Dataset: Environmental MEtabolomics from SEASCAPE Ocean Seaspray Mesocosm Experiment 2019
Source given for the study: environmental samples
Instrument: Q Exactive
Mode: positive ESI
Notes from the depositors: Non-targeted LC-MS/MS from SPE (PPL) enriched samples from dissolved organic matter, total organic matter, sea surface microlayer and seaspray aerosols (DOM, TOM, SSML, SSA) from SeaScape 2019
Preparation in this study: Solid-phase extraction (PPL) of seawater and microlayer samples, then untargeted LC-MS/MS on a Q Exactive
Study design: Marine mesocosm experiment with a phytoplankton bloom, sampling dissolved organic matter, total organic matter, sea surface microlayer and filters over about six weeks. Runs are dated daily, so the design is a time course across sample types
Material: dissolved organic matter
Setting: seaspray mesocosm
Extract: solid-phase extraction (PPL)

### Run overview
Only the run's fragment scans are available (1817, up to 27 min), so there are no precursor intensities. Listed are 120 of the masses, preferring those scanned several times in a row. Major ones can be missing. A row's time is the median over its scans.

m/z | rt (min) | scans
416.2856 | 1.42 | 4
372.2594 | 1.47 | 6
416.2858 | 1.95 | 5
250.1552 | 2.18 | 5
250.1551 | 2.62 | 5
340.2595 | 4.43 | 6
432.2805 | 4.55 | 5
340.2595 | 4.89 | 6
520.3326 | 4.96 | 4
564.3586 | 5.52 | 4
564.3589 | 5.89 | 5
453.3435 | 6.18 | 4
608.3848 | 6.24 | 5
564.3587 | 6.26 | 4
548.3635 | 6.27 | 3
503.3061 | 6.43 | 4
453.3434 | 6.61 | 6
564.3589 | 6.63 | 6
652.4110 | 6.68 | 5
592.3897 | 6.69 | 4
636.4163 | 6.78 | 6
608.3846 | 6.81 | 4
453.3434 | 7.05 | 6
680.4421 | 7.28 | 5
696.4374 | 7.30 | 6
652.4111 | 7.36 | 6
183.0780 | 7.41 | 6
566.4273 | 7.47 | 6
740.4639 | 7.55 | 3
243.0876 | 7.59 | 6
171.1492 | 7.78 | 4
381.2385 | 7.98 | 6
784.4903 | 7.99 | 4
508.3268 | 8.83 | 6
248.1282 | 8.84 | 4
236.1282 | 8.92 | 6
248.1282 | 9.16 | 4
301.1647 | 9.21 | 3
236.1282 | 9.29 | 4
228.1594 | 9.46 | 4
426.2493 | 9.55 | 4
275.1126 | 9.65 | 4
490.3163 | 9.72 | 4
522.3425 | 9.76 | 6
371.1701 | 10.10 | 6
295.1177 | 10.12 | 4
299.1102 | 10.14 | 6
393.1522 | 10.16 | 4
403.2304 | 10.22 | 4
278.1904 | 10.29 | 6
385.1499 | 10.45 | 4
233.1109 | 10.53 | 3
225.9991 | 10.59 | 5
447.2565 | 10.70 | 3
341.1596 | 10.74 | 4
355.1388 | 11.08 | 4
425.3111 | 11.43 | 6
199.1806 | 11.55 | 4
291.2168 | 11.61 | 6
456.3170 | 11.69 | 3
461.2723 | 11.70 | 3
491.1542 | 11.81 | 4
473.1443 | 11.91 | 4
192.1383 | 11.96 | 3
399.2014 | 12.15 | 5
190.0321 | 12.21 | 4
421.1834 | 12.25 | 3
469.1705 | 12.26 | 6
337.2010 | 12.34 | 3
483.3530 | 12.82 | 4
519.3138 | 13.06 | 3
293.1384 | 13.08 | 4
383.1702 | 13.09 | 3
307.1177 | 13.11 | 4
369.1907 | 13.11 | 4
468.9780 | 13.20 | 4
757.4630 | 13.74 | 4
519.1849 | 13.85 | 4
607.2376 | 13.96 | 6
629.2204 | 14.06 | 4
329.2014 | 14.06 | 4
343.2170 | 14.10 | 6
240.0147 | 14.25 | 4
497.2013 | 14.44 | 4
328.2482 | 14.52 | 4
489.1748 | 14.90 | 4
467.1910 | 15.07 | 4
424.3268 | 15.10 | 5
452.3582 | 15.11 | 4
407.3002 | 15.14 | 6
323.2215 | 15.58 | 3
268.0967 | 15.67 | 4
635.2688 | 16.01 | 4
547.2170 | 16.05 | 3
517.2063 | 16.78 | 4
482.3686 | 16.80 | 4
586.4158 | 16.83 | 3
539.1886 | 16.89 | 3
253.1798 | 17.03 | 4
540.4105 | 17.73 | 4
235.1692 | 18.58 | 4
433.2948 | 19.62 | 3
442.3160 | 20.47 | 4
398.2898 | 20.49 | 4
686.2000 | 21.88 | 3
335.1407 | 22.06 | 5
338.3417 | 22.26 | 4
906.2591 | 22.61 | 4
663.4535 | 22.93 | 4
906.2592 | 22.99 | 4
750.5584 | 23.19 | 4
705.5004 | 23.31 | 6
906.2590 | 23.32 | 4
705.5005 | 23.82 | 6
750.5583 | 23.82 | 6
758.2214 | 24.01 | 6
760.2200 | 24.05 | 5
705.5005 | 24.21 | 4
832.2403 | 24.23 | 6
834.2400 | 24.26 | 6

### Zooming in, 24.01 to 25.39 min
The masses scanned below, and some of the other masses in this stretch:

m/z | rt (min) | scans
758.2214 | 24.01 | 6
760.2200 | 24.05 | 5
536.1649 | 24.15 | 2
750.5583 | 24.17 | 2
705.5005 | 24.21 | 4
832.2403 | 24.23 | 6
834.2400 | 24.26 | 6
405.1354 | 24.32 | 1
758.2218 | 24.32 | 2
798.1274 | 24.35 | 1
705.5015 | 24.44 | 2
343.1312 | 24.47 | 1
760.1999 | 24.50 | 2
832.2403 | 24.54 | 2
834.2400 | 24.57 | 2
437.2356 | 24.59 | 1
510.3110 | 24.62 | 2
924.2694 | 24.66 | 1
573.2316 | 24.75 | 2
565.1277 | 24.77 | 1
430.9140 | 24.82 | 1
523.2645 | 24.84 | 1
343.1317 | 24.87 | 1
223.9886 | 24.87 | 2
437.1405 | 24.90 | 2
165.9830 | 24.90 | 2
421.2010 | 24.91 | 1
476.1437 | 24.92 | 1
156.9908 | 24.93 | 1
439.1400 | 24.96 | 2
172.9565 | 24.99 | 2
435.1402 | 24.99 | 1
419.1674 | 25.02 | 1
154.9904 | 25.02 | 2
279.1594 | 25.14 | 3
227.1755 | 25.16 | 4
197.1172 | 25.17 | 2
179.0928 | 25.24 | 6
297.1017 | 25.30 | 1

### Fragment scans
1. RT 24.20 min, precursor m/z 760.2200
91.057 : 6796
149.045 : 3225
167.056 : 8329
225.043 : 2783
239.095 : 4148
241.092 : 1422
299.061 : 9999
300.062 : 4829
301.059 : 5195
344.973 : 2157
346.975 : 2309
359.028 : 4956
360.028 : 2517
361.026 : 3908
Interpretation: By mass alone: 149.045 C5H9O5+.

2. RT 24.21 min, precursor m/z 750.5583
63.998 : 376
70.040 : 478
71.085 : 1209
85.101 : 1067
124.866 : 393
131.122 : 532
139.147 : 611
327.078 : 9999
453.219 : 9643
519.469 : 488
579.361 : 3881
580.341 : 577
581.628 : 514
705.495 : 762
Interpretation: By mass alone: 85.101 C6H13+, 71.085 C5H11+. Tentative formulas, best first: C47H77NO4P+, score 0.26.

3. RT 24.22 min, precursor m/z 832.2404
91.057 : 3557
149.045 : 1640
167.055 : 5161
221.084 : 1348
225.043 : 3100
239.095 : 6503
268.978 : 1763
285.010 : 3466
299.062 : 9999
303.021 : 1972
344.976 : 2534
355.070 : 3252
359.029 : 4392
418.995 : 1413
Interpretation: Likely siloxane background ion.

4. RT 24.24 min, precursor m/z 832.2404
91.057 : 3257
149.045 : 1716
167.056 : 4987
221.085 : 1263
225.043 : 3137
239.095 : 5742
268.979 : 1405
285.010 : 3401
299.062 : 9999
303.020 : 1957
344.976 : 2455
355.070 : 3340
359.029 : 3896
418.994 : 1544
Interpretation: Likely siloxane background ion.

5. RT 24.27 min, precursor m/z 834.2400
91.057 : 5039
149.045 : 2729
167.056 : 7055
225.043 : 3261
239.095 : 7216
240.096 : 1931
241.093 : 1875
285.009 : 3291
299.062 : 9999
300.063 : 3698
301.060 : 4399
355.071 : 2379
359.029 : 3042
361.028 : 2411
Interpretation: Likely siloxane background ion. This scan alone may not settle the call.

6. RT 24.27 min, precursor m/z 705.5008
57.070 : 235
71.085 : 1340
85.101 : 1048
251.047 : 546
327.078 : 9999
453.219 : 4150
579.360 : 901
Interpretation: Ion formula probably C45H70O4P+. Class: Organic phosphoric acids and derivatives.
Candidates for C45H69O4P [M+H]+, with the chance of each: tris(2-nonylphenyl) phosphate, CCCCCCCCCc1ccccc1OP(=O)(Oc1ccccc1CCCCCCCCC)Oc1ccccc1CCCCCCCCC, p=0.09 | tris[2-(7-methyloctyl)phenyl] phosphate, CC(C)CCCCCCc1ccccc1OP(=O)(Oc1ccccc1CCCCCCC(C)C)Oc1ccccc1CCCCCCC(C)C, p=0.07 | tris(4-nonylphenyl) phosphate, CCCCCCCCCc1ccc(OP(=O)(Oc2ccc(CCCCCCCCC)cc2)Oc2ccc(CCCCCCCCC)cc2)cc1, p=0.07 | CCCCCCC(C)(C)c1ccc(OP(=O)(Oc2ccc(C(C)(C)CCCCCC)cc2)Oc2ccc(C(C)(C)CCCCCC)cc2)cc1 (in silico), p=0.04 | something else, p=0.73
Peak assignments: 579.360 C36H52O4P+ | 453.219 C27H34O4P+ | 327.078 C18H16O4P+ | 251.047 C12H12O4P+ | 85.101 C6H13+ | 71.085 C5H11+

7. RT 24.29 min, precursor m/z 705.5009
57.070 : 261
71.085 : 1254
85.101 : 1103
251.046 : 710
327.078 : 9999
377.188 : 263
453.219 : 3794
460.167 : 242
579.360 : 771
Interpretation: Ion formula probably C45H70O4P+. Class: Organic phosphoric acids and derivatives.
Candidates for C45H69O4P [M+H]+, with the chance of each: tris(2-nonylphenyl) phosphate, CCCCCCCCCc1ccccc1OP(=O)(Oc1ccccc1CCCCCCCCC)Oc1ccccc1CCCCCCCCC, p=0.09 | tris[2-(7-methyloctyl)phenyl] phosphate, CC(C)CCCCCCc1ccccc1OP(=O)(Oc1ccccc1CCCCCCC(C)C)Oc1ccccc1CCCCCCC(C)C, p=0.07 | tris(4-nonylphenyl) phosphate, CCCCCCCCCc1ccc(OP(=O)(Oc2ccc(CCCCCCCCC)cc2)Oc2ccc(CCCCCCCCC)cc2)cc1, p=0.07 | CCCCCCC(C)(C)c1ccc(OP(=O)(Oc2ccc(C(C)(C)CCCCCC)cc2)Oc2ccc(C(C)(C)CCCCCC)cc2)cc1 (in silico), p=0.04 | something else, p=0.73
Peak assignments: 579.360 C36H52O4P+ | 453.219 C27H34O4P+ | 327.078 C18H16O4P+ | 251.046 C12H12O4P+ | 85.101 C6H13+ | 71.085 C5H11+

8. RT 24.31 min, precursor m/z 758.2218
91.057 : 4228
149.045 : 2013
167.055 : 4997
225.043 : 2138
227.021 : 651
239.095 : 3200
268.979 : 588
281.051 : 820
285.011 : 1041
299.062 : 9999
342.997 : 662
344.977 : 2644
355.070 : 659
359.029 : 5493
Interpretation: Likely siloxane background ion.

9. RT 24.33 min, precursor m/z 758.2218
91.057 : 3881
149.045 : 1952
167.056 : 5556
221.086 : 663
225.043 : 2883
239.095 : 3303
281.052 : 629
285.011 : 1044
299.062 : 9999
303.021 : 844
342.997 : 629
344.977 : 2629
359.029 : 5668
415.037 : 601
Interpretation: Likely siloxane background ion.

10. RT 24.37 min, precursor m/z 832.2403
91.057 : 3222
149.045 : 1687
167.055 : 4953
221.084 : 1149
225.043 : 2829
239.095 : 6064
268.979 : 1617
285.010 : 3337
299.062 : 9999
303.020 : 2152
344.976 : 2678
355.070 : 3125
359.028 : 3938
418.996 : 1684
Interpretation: Likely siloxane background ion.

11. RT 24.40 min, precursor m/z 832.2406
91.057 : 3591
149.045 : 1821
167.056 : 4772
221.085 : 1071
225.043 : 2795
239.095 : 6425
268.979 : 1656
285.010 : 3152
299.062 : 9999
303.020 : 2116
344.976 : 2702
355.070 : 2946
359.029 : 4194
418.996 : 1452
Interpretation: Likely siloxane background ion.

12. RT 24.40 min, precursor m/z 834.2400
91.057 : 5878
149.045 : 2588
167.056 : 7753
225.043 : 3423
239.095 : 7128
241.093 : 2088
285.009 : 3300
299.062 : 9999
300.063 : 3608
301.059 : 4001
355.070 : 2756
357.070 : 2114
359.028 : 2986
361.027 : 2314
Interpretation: Likely siloxane background ion. This scan alone may not settle the call.

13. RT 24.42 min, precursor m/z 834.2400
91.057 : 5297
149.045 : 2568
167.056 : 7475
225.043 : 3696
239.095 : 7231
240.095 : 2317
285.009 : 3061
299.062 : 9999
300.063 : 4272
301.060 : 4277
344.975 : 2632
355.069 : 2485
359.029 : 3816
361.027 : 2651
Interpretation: Likely siloxane background ion. This scan alone may not settle the call.

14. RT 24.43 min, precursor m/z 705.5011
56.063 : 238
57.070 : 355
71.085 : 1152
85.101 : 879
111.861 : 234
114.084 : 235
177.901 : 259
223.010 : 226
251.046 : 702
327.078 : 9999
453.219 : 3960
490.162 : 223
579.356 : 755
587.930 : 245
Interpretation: Ion formula probably C45H70O4P+. Class: Organic phosphoric acids and derivatives.
Candidates for C45H69O4P [M+H]+, with the chance of each: tris(2-nonylphenyl) phosphate, CCCCCCCCCc1ccccc1OP(=O)(Oc1ccccc1CCCCCCCCC)Oc1ccccc1CCCCCCCCC, p=0.09 | tris[2-(7-methyloctyl)phenyl] phosphate, CC(C)CCCCCCc1ccccc1OP(=O)(Oc1ccccc1CCCCCCC(C)C)Oc1ccccc1CCCCCCC(C)C, p=0.07 | tris(4-nonylphenyl) phosphate, CCCCCCCCCc1ccc(OP(=O)(Oc2ccc(CCCCCCCCC)cc2)Oc2ccc(CCCCCCCCC)cc2)cc1, p=0.07 | CCCCCCC(C)(C)c1ccc(OP(=O)(Oc2ccc(C(C)(C)CCCCCC)cc2)Oc2ccc(C(C)(C)CCCCCC)cc2)cc1 (in silico), p=0.04 | something else, p=0.73
Peak assignments: 453.219 C27H34O4P+ | 327.078 C18H16O4P+ | 251.046 C12H12O4P+ | 85.101 C6H13+ | 71.085 C5H11+

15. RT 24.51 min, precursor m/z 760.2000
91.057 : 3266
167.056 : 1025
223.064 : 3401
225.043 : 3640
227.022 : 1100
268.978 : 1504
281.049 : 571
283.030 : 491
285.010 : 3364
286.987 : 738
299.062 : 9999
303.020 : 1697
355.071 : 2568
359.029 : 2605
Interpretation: Likely siloxane background ion.

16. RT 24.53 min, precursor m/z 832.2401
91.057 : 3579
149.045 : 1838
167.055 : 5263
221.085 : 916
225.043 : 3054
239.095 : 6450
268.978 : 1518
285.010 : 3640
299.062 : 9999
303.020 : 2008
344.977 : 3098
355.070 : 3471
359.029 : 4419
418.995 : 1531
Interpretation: Likely siloxane background ion.

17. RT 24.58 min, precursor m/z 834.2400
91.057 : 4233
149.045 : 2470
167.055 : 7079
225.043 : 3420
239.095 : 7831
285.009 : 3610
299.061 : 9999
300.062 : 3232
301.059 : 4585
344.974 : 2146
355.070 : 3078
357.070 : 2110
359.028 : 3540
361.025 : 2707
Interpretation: Likely siloxane background ion. This scan alone may not settle the call.

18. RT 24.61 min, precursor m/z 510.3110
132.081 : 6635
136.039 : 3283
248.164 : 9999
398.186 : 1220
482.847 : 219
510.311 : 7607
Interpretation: [M+H]+ of C33H39N3O2, probably Cyasorb, CCCCCCCCOc1ccc(-c2nc(-c3ccc(C)cc3C)nc(-c3ccc(C)cc3C)n2)c(O)c1. Class: Phenol ethers.
Candidates for C33H39N3O2 [M+H]+, with the chance of each: Cyasorb, CCCCCCCCOc1ccc(-c2nc(-c3ccc(C)cc3C)nc(-c3ccc(C)cc3C)n2)c(O)c1, p=0.82 | CCCCC(CC)COc1ccc(-c2nc(-c3ccc(C)cc3C)nc(-c3ccc(C)cc3C)n2)c(O)c1, p=0.03 | something else, p=0.15
Peak assignments: 510.311 precursor | 398.186 C25H24N3O2+ | 248.164 C15H22NO2+ | 136.039 C7H6NO2+ | 132.081 C9H10N+

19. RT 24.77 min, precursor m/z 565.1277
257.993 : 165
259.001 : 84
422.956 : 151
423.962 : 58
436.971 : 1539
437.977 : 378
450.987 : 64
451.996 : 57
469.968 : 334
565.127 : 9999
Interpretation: Tentative formulas, best first: C19H30KN2O15+, score 0.60. Top candidate: [M+K]+ of C19H30N2O15. Under C19H30KN2O15+: peaks explained: 450.987 C11H12KN2O15+, 436.971 C10H10KN2O15+, 422.956 C9H8KN2O15+, 259.001 C11H8KO5+.

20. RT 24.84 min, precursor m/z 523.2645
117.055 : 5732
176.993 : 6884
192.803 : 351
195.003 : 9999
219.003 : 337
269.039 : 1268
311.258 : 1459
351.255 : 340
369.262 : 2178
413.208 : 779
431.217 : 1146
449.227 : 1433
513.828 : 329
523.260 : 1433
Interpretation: C22H45NaO10P+; most likely C22H45O10P as [M+Na]+. No structure assigned. Class: Glycerophospholipids.
Peak assignments: 523.260 precursor | 449.227 C19H39NaO8P+ loss of C3H6O2 | 413.208 C21H34O6P+ | 369.262 C21H37O5+ | 311.258 C19H35O3+ | 195.003 C3H9NaO6P+ | 176.993 C3H7NaO5P+ | 117.055 C5H9O3+

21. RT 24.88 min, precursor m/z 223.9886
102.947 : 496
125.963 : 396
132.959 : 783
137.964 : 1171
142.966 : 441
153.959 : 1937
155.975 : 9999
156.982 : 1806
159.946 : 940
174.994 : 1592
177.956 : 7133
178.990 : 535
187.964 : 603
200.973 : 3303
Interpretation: Likely inorganic or metal-containing ion.

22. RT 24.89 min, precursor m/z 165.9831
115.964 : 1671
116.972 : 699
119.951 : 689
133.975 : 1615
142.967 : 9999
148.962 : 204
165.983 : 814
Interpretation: Likely inorganic or metal-containing ion.

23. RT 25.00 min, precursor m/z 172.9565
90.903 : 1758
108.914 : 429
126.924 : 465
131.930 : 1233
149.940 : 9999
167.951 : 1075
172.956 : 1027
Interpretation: Likely inorganic or metal-containing ion.

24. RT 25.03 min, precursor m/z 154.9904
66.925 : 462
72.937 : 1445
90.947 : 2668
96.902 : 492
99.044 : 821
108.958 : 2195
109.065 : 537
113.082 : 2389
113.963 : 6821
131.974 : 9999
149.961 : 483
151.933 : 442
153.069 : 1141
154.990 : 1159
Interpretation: Likely inorganic or metal-containing ion.

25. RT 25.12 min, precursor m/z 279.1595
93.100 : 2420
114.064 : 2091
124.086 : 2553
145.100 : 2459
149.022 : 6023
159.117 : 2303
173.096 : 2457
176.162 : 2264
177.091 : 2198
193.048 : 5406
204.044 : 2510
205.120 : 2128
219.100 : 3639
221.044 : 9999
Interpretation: The ion is C16H23O4+.

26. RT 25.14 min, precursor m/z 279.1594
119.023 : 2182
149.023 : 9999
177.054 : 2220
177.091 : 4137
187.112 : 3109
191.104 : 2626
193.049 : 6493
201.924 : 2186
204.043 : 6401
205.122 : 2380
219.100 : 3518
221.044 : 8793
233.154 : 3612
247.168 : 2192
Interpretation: Ion formula probably C16H23O4+.
Peak assignments: 233.154 C15H21O2+ loss of CH2O2 | 219.100 C13H15O3+ loss of C3H8O | 205.122 C13H17O2+ loss of C3H6O2 | 193.049 C10H9O4+ loss of C6H14 | 187.112 C13H15O+ loss of C3H8O3 | 177.091 C11H13O2+ | 177.054 C10H9O3+ | 149.023 C8H5O3+

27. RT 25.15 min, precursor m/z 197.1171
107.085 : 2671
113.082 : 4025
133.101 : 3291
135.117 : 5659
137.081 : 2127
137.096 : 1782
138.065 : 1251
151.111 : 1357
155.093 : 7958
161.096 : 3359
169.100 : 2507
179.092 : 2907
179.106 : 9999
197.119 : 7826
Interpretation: Losses from the precursor: H2O to 179.106, 2 H2O to 161.096, C2H4O2 to 137.096, CH2O2 + H2O to 133.101. By mass alone: 137.096 C9H13O+, 135.117 C10H15+, 133.101 C10H13+, 107.085 C8H11+.

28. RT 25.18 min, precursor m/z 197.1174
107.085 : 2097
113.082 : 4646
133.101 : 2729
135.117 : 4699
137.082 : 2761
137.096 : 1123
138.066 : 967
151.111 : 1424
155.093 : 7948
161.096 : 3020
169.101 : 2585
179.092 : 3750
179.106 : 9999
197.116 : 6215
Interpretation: [M+H]+ of C11H16O3, probably Loliolide, CC1(C)CC(O)CC2(C)OC(=O)C=C12.
Candidates for C11H16O3 [M+H]+, with the chance of each: Loliolide, CC1(C)CC(O)CC2(C)OC(=O)C=C12, p=0.79 | something else, p=0.21
Peak assignments: 197.116 precursor | 179.106 C11H15O2+ loss of H2O | 161.096 C11H13O+ loss of 2 H2O | 151.111 C10H15O+ loss of CH2O2 | 137.096 C9H13O+ loss of C2H4O2 | 135.117 C10H15+ loss of CH2O3 | 133.101 C10H13+ loss of CH2O2 + H2O | 107.085 C8H11+ loss of C3H6O3

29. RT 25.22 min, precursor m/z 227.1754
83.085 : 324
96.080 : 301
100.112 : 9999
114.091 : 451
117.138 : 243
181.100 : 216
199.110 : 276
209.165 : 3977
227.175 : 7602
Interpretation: C12H23N2O2+; most likely C12H22N2O2 as [M+H]+. No structure assigned.
Candidates for C12H22N2O2 [M+H]+, with the chance of each: 1,8-diazacyclotetradecane-2,7-dione, O=C1CCCCC(=O)NCCCCCCN1, p=0.37 | something else, p=0.63
Peak assignments: 227.175 precursor | 209.165 C12H21N2O+ loss of H2O | 114.091 C6H12NO+ | 100.112 C6H14N+

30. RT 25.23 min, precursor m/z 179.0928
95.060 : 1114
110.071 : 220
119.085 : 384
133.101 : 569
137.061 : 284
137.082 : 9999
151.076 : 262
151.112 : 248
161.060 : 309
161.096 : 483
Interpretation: Ion formula probably C8H11N4O+.
Peak assignments: 137.082 C6H9N4+ loss of C2H2O | 95.060 C5H7N2+ loss of C3H4N2O

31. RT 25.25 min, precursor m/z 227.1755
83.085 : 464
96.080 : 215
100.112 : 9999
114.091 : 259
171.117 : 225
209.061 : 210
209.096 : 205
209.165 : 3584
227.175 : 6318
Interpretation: C12H23N2O2+; most likely C12H22N2O2 as [M+H]+. No structure assigned.
Candidates for C12H22N2O2 [M+H]+, with the chance of each: 1,8-diazacyclotetradecane-2,7-dione, O=C1CCCCC(=O)NCCCCCCN1, p=0.38 | something else, p=0.62
Peak assignments: 227.175 precursor | 209.165 C12H21N2O+ loss of H2O | 100.112 C6H14N+ | 83.085 C6H11+

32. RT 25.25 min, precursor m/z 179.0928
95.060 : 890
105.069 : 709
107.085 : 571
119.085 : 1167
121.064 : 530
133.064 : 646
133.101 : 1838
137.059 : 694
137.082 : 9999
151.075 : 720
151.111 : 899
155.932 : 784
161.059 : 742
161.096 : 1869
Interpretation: Losses from the precursor: C2H2O to 137.082. By mass alone: 137.082 C6H9N4+, 133.101 C10H13+, 121.064 C8H9O+, 119.085 C9H11+, 107.085 C8H11+, 105.069 C8H9+, 95.060 C5H7N2+. Tentative formulas, best first: C8H11N4O+, score 0.27.

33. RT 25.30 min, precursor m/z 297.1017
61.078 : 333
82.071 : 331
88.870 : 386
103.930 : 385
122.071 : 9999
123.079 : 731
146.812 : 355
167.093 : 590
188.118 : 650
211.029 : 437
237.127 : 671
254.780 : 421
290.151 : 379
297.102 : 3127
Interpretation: Ion formula probably C12H17N4O3S+. This scan alone may not settle the call.
Peak assignments: 297.102 precursor | 211.029 C7H7N4O2S+ loss of C5H10O | 188.118 C11H14N3+ | 167.093 C7H11N4O+ | 122.071 C6H8N3+

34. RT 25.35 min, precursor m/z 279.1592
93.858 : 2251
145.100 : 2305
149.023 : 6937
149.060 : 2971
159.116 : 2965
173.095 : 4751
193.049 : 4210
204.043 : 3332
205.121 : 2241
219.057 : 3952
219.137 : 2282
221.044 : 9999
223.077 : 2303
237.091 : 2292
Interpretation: The ion is C16H23O4+.
Candidates, with the chance of each: Diisobutyl phthalate, CC(C)COC(=O)c1ccccc1C(=O)OCC(C)C as [M+H]+, p=0.04 | COC(=O)C1=CCCC(CO)CC2OC(=O)C(C)C2CC1 as [M+H-H2O]+, p=0.04 | Octyl hydrogen phthalate, CCCCCCCCOC(=O)c1ccccc1C(=O)O as [M+H]+, p=0.04 | something else, p=0.88
Peak assignments: 219.137 C14H19O2+ loss of C2H4O2 | 205.121 C13H17O2+ loss of C3H6O2 | 193.049 C10H9O4+ loss of C6H14 | 173.095 C12H13O+ | 159.116 C12H15+ | 149.060 C9H9O2+ | 149.023 C8H5O3+ | 145.100 C11H13+

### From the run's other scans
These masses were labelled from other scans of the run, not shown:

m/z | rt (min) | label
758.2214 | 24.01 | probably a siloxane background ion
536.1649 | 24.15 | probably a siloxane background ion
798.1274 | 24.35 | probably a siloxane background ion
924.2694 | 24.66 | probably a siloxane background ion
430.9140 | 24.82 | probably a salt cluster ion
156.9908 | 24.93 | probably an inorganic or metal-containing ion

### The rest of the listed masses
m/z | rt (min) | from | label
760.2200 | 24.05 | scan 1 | unassigned
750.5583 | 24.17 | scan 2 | unassigned
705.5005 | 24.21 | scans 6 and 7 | tentatively C45H70O4P+
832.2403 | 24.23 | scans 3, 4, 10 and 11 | probably a siloxane background ion
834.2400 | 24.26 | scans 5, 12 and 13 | probably a siloxane background ion
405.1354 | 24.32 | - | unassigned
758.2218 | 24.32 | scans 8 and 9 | probably a siloxane background ion
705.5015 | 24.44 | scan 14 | tentatively C45H70O4P+
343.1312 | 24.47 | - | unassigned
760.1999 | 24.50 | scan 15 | probably a siloxane background ion
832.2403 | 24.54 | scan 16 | probably a siloxane background ion
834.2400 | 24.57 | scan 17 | probably a siloxane background ion
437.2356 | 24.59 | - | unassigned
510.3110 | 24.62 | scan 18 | likely Cyasorb, C33H39N3O2 [M+H]+, usually a lab contaminant
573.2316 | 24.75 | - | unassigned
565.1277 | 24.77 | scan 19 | unassigned
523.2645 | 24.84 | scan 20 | probably C22H45O10P [M+Na]+
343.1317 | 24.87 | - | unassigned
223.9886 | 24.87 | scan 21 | probably an inorganic or metal-containing ion
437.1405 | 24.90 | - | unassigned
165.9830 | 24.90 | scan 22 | probably an inorganic or metal-containing ion
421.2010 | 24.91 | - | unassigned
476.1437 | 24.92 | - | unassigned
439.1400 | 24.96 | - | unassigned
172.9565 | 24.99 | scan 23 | probably an inorganic or metal-containing ion
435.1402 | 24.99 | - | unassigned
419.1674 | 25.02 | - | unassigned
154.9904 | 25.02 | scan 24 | probably an inorganic or metal-containing ion
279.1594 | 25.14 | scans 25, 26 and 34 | probably C16H23O4+
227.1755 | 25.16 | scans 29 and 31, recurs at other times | probably C12H22N2O2 [M+H]+ (perhaps background, or a peak's tail)
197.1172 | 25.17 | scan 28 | likely Loliolide, C11H16O3 [M+H]+
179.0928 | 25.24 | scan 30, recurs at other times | tentatively C8H11N4O+ (perhaps background, or a peak's tail)
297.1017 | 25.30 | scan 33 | tentatively C12H17N4O3S+